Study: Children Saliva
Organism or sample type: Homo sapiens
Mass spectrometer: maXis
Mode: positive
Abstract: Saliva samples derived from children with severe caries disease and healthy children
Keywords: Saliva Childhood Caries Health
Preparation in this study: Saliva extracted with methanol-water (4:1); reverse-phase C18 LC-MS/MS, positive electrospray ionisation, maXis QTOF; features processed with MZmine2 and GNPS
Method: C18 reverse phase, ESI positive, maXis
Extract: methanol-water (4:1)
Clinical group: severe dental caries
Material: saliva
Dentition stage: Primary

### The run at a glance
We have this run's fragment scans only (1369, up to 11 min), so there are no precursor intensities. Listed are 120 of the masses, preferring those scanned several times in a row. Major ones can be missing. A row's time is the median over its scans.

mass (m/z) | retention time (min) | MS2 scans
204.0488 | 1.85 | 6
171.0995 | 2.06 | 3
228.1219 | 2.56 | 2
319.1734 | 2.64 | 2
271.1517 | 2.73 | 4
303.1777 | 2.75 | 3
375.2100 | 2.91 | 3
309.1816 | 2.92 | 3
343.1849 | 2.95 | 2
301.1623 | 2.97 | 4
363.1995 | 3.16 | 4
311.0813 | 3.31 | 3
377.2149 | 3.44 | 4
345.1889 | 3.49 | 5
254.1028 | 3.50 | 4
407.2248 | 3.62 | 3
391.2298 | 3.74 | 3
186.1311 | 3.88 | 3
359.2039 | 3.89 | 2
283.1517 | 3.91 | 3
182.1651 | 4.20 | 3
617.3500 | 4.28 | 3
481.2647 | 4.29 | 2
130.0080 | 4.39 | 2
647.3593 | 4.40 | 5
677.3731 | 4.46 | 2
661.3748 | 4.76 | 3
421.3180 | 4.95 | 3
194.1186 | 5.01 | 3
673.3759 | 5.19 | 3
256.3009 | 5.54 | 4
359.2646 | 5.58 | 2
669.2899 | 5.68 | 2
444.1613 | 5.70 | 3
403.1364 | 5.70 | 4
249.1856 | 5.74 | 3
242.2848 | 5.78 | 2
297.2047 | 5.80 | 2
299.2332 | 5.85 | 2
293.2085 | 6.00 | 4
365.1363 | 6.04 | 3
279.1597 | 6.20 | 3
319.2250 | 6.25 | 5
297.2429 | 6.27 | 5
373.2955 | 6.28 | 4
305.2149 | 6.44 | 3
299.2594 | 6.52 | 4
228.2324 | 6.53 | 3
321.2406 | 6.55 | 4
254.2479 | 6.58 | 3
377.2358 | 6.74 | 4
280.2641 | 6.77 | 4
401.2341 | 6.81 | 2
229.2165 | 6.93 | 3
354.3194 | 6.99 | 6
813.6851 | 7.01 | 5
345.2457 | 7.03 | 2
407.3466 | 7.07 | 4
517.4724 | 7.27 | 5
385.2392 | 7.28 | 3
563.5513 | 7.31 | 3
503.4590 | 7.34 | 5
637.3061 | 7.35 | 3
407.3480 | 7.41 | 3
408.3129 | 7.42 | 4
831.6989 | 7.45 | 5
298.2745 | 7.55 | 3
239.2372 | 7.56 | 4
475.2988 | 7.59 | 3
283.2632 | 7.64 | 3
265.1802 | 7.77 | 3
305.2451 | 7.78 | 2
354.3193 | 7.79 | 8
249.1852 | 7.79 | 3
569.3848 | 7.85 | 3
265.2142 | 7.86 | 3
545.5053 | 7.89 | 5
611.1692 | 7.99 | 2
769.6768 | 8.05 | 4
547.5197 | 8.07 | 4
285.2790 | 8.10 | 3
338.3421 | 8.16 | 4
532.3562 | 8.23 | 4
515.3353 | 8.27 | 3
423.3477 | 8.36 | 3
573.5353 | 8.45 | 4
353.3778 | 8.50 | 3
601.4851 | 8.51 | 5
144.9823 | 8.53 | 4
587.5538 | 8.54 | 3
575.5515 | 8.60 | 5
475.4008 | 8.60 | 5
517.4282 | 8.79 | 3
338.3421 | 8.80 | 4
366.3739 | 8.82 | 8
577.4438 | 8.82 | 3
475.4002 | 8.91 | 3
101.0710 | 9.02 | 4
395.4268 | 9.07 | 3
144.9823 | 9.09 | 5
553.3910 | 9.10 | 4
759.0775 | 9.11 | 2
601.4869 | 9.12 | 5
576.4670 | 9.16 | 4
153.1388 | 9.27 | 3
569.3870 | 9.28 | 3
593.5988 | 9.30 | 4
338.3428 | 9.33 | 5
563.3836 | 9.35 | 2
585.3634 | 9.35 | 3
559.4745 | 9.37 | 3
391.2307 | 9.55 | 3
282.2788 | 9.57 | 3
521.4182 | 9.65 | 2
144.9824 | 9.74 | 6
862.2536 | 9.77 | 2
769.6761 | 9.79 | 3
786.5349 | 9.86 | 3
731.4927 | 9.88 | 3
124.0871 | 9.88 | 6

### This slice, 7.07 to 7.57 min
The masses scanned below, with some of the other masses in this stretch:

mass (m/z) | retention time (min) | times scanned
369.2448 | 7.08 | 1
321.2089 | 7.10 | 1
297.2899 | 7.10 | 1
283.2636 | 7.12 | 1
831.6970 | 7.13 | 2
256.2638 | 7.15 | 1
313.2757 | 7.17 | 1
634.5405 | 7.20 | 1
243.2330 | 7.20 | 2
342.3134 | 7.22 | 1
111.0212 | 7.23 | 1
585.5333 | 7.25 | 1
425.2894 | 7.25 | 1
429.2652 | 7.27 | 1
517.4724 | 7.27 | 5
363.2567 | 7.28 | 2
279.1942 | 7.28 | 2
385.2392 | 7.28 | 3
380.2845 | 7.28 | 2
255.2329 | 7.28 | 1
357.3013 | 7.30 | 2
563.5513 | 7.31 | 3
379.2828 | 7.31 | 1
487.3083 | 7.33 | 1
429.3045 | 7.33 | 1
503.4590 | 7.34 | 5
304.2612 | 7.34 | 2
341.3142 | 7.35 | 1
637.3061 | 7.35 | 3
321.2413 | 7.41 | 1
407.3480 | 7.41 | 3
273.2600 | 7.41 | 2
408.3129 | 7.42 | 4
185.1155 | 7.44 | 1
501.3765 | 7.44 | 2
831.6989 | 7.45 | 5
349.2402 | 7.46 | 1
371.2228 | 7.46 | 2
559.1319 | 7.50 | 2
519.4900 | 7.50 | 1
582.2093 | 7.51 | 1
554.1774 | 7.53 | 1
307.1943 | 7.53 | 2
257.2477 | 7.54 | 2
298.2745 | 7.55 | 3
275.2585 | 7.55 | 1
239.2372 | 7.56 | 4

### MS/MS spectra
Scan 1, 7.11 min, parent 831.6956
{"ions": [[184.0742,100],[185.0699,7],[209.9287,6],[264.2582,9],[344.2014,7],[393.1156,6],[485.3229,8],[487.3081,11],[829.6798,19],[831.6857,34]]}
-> Probably SM 42:1;O3, C47H95N2O7P, as [M+H]+. Confidence 0.75.
Annotated peaks:
- 831.6857 = precursor
- 185.0699 = C11H9N2O+
- 184.0742 = C5H15NO4P+

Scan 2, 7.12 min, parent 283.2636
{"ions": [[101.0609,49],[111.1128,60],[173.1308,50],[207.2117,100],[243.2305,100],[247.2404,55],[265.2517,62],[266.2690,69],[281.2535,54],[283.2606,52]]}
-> Losses from the precursor: H2O to 265.2517. No confident formula. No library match.

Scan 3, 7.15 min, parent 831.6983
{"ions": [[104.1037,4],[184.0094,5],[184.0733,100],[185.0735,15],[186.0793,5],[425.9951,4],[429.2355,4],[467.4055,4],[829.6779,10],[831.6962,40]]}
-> Ion formula probably C47H96N2O7P+. Confidence 0.72.
Annotated peaks:
- 831.6962 = precursor
- 184.0733 = C5H15NO4P+

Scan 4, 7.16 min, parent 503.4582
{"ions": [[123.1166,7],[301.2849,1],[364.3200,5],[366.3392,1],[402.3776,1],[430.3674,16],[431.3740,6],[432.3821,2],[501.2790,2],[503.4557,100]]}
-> Candidate ion formulas, none certain: C32H59N2O2+, score 0.81. Top candidate: [M+H]+ of C32H58N2O2. If C32H59N2O2+: fragments: 432.3821 C28H50NO2+, 430.3674 C28H48NO2+, 364.3200 C23H42NO2+, 301.2849 C17H37N2O2+, 123.1166 C9H15+. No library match.

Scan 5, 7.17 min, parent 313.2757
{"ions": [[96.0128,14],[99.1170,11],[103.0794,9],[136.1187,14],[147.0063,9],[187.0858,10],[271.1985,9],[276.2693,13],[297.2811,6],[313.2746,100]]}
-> Ion formula probably C19H37O3+. This scan alone may not settle the call.

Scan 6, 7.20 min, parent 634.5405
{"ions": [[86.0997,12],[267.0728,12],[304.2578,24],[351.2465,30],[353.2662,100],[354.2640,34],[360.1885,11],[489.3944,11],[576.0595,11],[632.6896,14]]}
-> Ion formula probably C39H72NO5+. Confidence 0.58.
Annotated peaks:
- 489.3944 = C31H53O4+
- 354.2640 = C20H36NO4+
- 353.2662 = C21H37O4+

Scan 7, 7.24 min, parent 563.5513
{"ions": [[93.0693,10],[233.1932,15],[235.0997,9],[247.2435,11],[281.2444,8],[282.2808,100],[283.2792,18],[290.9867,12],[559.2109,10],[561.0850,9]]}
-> Ion formula probably C36H71N2O2+. Confidence 0.60.
Annotated peaks:
- 282.2808 = C18H36NO+
- 247.2435 = C18H31+
- 93.0693 = C7H9+

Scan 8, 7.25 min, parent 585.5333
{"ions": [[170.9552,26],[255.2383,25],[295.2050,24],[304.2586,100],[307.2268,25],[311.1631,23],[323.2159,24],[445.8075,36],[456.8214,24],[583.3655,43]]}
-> Ion formula C36H70N2NaO2+; adduct and structure open. Another ion of the same compound would help confirm this. Much of the strong signal is not assigned to this ion.

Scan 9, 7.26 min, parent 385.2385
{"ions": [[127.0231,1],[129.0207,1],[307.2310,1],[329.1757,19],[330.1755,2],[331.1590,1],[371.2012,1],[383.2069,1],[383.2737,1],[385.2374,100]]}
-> Ion formula probably C24H33O4+. Confidence 0.59.
Annotated peaks:
- 385.2374 = precursor
- 329.1757 = C20H25O4+

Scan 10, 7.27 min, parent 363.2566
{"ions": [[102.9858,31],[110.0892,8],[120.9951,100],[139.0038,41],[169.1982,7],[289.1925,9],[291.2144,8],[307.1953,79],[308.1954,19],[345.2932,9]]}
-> C19H39O4S+; most likely C19H38O4S as [M+H]+. No structure assigned. This scan alone may not settle the call. Confidence 0.81.
Annotated peaks:
- 307.1953 = C15H31O4S+
- 291.2144 = C19H31S+
- 120.9951 = C3H5O3S+
- 102.9858 = C3H3O2S+

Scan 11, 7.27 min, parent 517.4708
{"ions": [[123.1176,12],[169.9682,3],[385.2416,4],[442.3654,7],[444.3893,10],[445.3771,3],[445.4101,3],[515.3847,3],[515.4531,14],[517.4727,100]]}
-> Low-mass fragments fit 123.1176 C9H15+. No confident formula. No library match.

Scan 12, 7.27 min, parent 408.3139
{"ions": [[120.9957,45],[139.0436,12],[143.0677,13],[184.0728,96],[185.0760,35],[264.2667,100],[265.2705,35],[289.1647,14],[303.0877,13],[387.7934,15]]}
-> No confident formula. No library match.

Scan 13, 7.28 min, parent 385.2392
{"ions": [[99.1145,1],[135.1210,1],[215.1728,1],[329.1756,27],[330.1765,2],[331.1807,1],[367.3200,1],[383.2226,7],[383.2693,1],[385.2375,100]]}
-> Elutes with scan 10, and together they fit one molecule, C19H38O4S, as [M+H]+ there and [M+Na]+ here. Going by this scan only: Ion formula probably C24H33O4+. This scan alone may not settle the call. Confidence 0.78.
Annotated peaks:
- 385.2375 = precursor
- 329.1756 = C20H25O4+

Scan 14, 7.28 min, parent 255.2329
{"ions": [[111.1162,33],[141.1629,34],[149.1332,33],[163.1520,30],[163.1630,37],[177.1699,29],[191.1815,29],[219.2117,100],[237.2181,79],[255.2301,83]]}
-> C16H31O2+; most likely C16H30O2 as [M+H]+. No structure assigned. Much of the strong signal is not assigned to this ion.

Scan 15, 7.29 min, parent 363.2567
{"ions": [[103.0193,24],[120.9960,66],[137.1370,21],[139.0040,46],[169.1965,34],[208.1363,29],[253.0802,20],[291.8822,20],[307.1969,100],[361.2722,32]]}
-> Ion formula probably C19H39O4S+. This scan alone may not settle the call. Much of the strong signal is not assigned to this ion.

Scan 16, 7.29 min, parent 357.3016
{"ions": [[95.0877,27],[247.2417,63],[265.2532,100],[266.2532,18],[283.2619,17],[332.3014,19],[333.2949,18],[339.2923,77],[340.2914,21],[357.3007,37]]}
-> C21H41O4+; most likely C21H40O4 as [M+H]+. No structure assigned.

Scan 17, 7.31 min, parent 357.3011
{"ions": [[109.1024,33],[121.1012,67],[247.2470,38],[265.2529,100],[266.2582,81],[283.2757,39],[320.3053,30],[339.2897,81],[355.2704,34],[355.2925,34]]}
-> Ion formula C21H41O4+; adduct and structure open. Much of the strong signal is not assigned to this ion.

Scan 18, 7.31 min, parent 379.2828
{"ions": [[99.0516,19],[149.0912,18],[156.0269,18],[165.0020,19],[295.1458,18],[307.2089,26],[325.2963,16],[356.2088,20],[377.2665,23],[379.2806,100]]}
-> Comes out with scan 16, and the two masses fit one molecule, C21H40O4, as [M+H]+ there and [M+Na]+ here. The ion is then C21H40NaO4+.

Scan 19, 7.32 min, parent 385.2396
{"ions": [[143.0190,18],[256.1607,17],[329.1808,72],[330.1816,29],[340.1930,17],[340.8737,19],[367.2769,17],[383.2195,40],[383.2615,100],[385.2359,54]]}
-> Appears at about the same time as scan 10, and the two masses fit one molecule, C19H38O4S, as [M+H]+ there and [M+Na]+ here. Going by this scan only: Ion formula probably C24H33O4+. This scan alone may not settle the call. Much of the strong signal is not assigned to this ion.

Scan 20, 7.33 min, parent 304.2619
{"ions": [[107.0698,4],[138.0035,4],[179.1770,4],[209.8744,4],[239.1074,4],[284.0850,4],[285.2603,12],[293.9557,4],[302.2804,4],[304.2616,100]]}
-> Ion formula C18H35NNaO+; adduct and structure open. Another ion of the same compound would help confirm this.

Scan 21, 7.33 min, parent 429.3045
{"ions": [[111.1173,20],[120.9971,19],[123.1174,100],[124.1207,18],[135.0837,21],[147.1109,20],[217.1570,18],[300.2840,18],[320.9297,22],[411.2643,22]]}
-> Ion formula probably C24H45O4S+. Much of the strong signal is not assigned to this ion.

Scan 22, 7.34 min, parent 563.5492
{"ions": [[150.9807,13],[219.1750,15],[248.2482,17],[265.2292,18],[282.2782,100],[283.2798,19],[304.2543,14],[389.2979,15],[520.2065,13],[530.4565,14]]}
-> Ion formula C36H71N2O2+; adduct and structure open. This scan alone may not settle the call.

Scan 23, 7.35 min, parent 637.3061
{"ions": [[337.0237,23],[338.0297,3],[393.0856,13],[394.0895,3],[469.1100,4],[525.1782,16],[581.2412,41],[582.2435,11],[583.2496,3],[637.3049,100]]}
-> Ion formula probably C33H51O8P2+. Confidence 0.58.
Possible structures for C33H50O8P2 [M+H]+ (probability):
- CC(C)(C)c1ccc(OP2(=O)OCC3(CO2)COP(=O)(Oc2ccc(C(C)(C)C)cc2C(C)(C)C)OC3)c(C(C)(C)C)c1 (0.47)
- something else (0.53)
Annotated peaks:
- 637.3049 = precursor
- 581.2412 = C29H43O8P2+
- 525.1782 = C25H35O8P2+
- 393.0856 = C15H23O8P2+

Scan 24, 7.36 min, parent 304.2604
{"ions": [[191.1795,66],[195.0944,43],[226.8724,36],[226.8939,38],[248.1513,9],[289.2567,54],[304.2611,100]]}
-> Ion formula C18H35NNaO+; adduct and structure open. Another ion of the same compound would help confirm this.

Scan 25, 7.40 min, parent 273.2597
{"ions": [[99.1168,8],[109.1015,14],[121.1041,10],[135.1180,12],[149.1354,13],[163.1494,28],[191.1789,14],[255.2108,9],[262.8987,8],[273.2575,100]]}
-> Ion formula probably C20H33+.

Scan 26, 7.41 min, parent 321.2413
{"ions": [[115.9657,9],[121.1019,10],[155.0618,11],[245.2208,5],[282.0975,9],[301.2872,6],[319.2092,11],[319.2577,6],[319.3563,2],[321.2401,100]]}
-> Ion formula probably C18H34NaO3+. Another ion of the same compound would help confirm this.

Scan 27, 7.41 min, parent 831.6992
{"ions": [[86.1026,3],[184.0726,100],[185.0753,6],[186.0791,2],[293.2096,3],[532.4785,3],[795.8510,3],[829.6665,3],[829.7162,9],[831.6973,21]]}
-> C47H96N2O7P+; most likely C47H95N2O7P as [M+H]+. No structure assigned. Confidence 0.81.
Annotated peaks:
- 831.6973 = precursor
- 184.0726 = C5H15NO4P+

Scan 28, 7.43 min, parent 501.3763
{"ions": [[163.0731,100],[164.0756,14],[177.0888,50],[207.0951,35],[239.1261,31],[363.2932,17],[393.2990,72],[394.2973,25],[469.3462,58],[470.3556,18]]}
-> Ion formula probably C24H49N6O5+. Confidence 0.51.
Annotated peaks:
- 470.3556 = C23H46N6O4+•
- 469.3462 = C23H45N6O4+
- 393.2990 = C22H39N3O3+•
- 177.0888 = C7H9N6+
- 163.0731 = C6H7N6+

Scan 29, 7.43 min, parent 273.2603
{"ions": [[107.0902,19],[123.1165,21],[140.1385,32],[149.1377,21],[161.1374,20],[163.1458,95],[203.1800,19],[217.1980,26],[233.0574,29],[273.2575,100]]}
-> Losses from the precursor: C4H8 to 217.1980. No confident formula. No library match.

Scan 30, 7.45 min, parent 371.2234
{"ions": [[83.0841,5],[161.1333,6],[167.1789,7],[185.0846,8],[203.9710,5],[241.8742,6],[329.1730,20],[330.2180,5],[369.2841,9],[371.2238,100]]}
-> Ion formula probably C23H31O4+. This scan alone may not settle the call.

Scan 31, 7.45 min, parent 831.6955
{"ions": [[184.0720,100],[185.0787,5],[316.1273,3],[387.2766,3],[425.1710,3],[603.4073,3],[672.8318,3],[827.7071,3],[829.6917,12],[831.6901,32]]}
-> C47H96N2O7P+; most likely C47H95N2O7P as [M+H]+. No structure assigned. Confidence 0.79.
Annotated peaks:
- 831.6901 = precursor
- 184.0720 = C5H15NO4P+

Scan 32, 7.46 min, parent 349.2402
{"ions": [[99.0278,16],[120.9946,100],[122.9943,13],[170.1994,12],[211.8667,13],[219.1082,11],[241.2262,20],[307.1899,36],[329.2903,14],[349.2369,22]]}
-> No confident formula. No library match.

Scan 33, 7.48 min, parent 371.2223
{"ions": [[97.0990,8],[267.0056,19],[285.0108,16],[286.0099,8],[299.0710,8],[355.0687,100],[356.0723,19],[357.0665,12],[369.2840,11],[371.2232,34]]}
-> Ion formula probably C23H31O4+. This scan alone may not settle the call. Much of the strong signal is not assigned to this ion.

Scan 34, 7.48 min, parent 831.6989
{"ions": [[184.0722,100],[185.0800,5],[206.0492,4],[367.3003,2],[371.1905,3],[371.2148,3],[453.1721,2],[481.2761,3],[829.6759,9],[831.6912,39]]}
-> Ion formula probably C47H96N2O7P+. Confidence 0.58.
Annotated peaks:
- 831.6912 = precursor
- 185.0800 = C9H13O4+
- 184.0722 = C5H15NO4P+

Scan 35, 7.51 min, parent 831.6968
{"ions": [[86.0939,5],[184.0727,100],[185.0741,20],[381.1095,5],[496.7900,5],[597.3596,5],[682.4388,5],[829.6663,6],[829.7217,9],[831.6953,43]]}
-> Ion formula probably C47H96N2O7P+. Confidence 0.74.
Annotated peaks:
- 831.6953 = precursor
- 184.0727 = C5H15NO4P+

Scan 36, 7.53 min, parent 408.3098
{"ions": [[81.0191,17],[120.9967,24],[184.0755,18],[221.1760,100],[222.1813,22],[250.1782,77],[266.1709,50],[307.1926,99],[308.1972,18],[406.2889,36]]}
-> Ion formula probably C24H42NO4+. This scan alone may not settle the call.

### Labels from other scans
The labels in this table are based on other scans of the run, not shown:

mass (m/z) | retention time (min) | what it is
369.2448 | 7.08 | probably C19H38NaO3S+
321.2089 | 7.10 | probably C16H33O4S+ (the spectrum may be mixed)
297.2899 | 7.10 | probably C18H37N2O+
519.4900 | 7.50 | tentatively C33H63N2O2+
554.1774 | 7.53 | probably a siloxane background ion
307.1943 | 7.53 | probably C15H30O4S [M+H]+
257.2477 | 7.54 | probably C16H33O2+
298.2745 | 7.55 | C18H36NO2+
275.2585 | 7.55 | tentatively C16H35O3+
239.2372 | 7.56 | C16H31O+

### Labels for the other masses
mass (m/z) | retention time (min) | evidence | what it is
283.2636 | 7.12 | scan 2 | no label
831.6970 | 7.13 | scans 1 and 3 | likely SM 42:1;O3, C47H95N2O7P [M+H]+
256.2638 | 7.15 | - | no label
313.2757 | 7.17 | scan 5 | tentatively C19H37O3+
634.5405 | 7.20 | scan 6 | tentatively C39H72NO5+
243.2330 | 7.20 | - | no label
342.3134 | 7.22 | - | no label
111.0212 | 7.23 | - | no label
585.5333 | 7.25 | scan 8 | probably C36H70N2NaO2+ (the spectrum may be mixed)
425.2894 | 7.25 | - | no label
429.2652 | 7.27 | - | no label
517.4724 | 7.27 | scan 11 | no label
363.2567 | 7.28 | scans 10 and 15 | probably C19H38O4S [M+H]+
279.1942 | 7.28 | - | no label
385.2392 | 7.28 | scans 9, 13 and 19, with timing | tentatively C24H33O4+, though it may just be [M+Na]+ of the molecule that gives 363.2567 (C19H38O4S)
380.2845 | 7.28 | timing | probably [M+NH4]+ of the molecule that gives 363.2567 (C19H38O4S)
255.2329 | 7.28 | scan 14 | probably C16H30O2 [M+H]+ (the spectrum may be mixed)
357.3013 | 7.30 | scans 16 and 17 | probably C21H40O4 [M+H]+
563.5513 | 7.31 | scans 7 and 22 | tentatively C36H71N2O2+
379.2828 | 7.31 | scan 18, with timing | probably [M+Na]+ of the molecule that gives 357.3013 (C21H40O4)
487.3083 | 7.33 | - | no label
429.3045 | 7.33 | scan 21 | tentatively C24H45O4S+ (the spectrum may be mixed)
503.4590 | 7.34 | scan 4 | no label
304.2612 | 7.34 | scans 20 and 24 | probably C18H35NNaO+
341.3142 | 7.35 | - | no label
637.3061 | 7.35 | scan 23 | tentatively C33H51O8P2+
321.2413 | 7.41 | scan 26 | tentatively C18H34NaO3+
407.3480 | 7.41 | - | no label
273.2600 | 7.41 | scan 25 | tentatively C20H33+
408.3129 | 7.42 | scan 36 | tentatively C24H42NO4+
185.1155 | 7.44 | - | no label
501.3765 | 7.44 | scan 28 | tentatively C24H49N6O5+
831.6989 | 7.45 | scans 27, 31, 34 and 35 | probably C47H95N2O7P [M+H]+
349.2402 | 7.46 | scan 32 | no label
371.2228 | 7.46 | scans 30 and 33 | tentatively C23H31O4+
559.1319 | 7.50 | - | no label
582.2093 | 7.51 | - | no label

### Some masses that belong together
- At 7.28 min, 2 masses probably come from one molecule, C19H38O4S: 363.2567 [M+H]+ and 380.2845 [M+NH4]+.
- At 7.30 min, 2 masses probably come from one molecule, C21H40O4: 357.3013 [M+H]+ and 379.2828 [M+Na]+.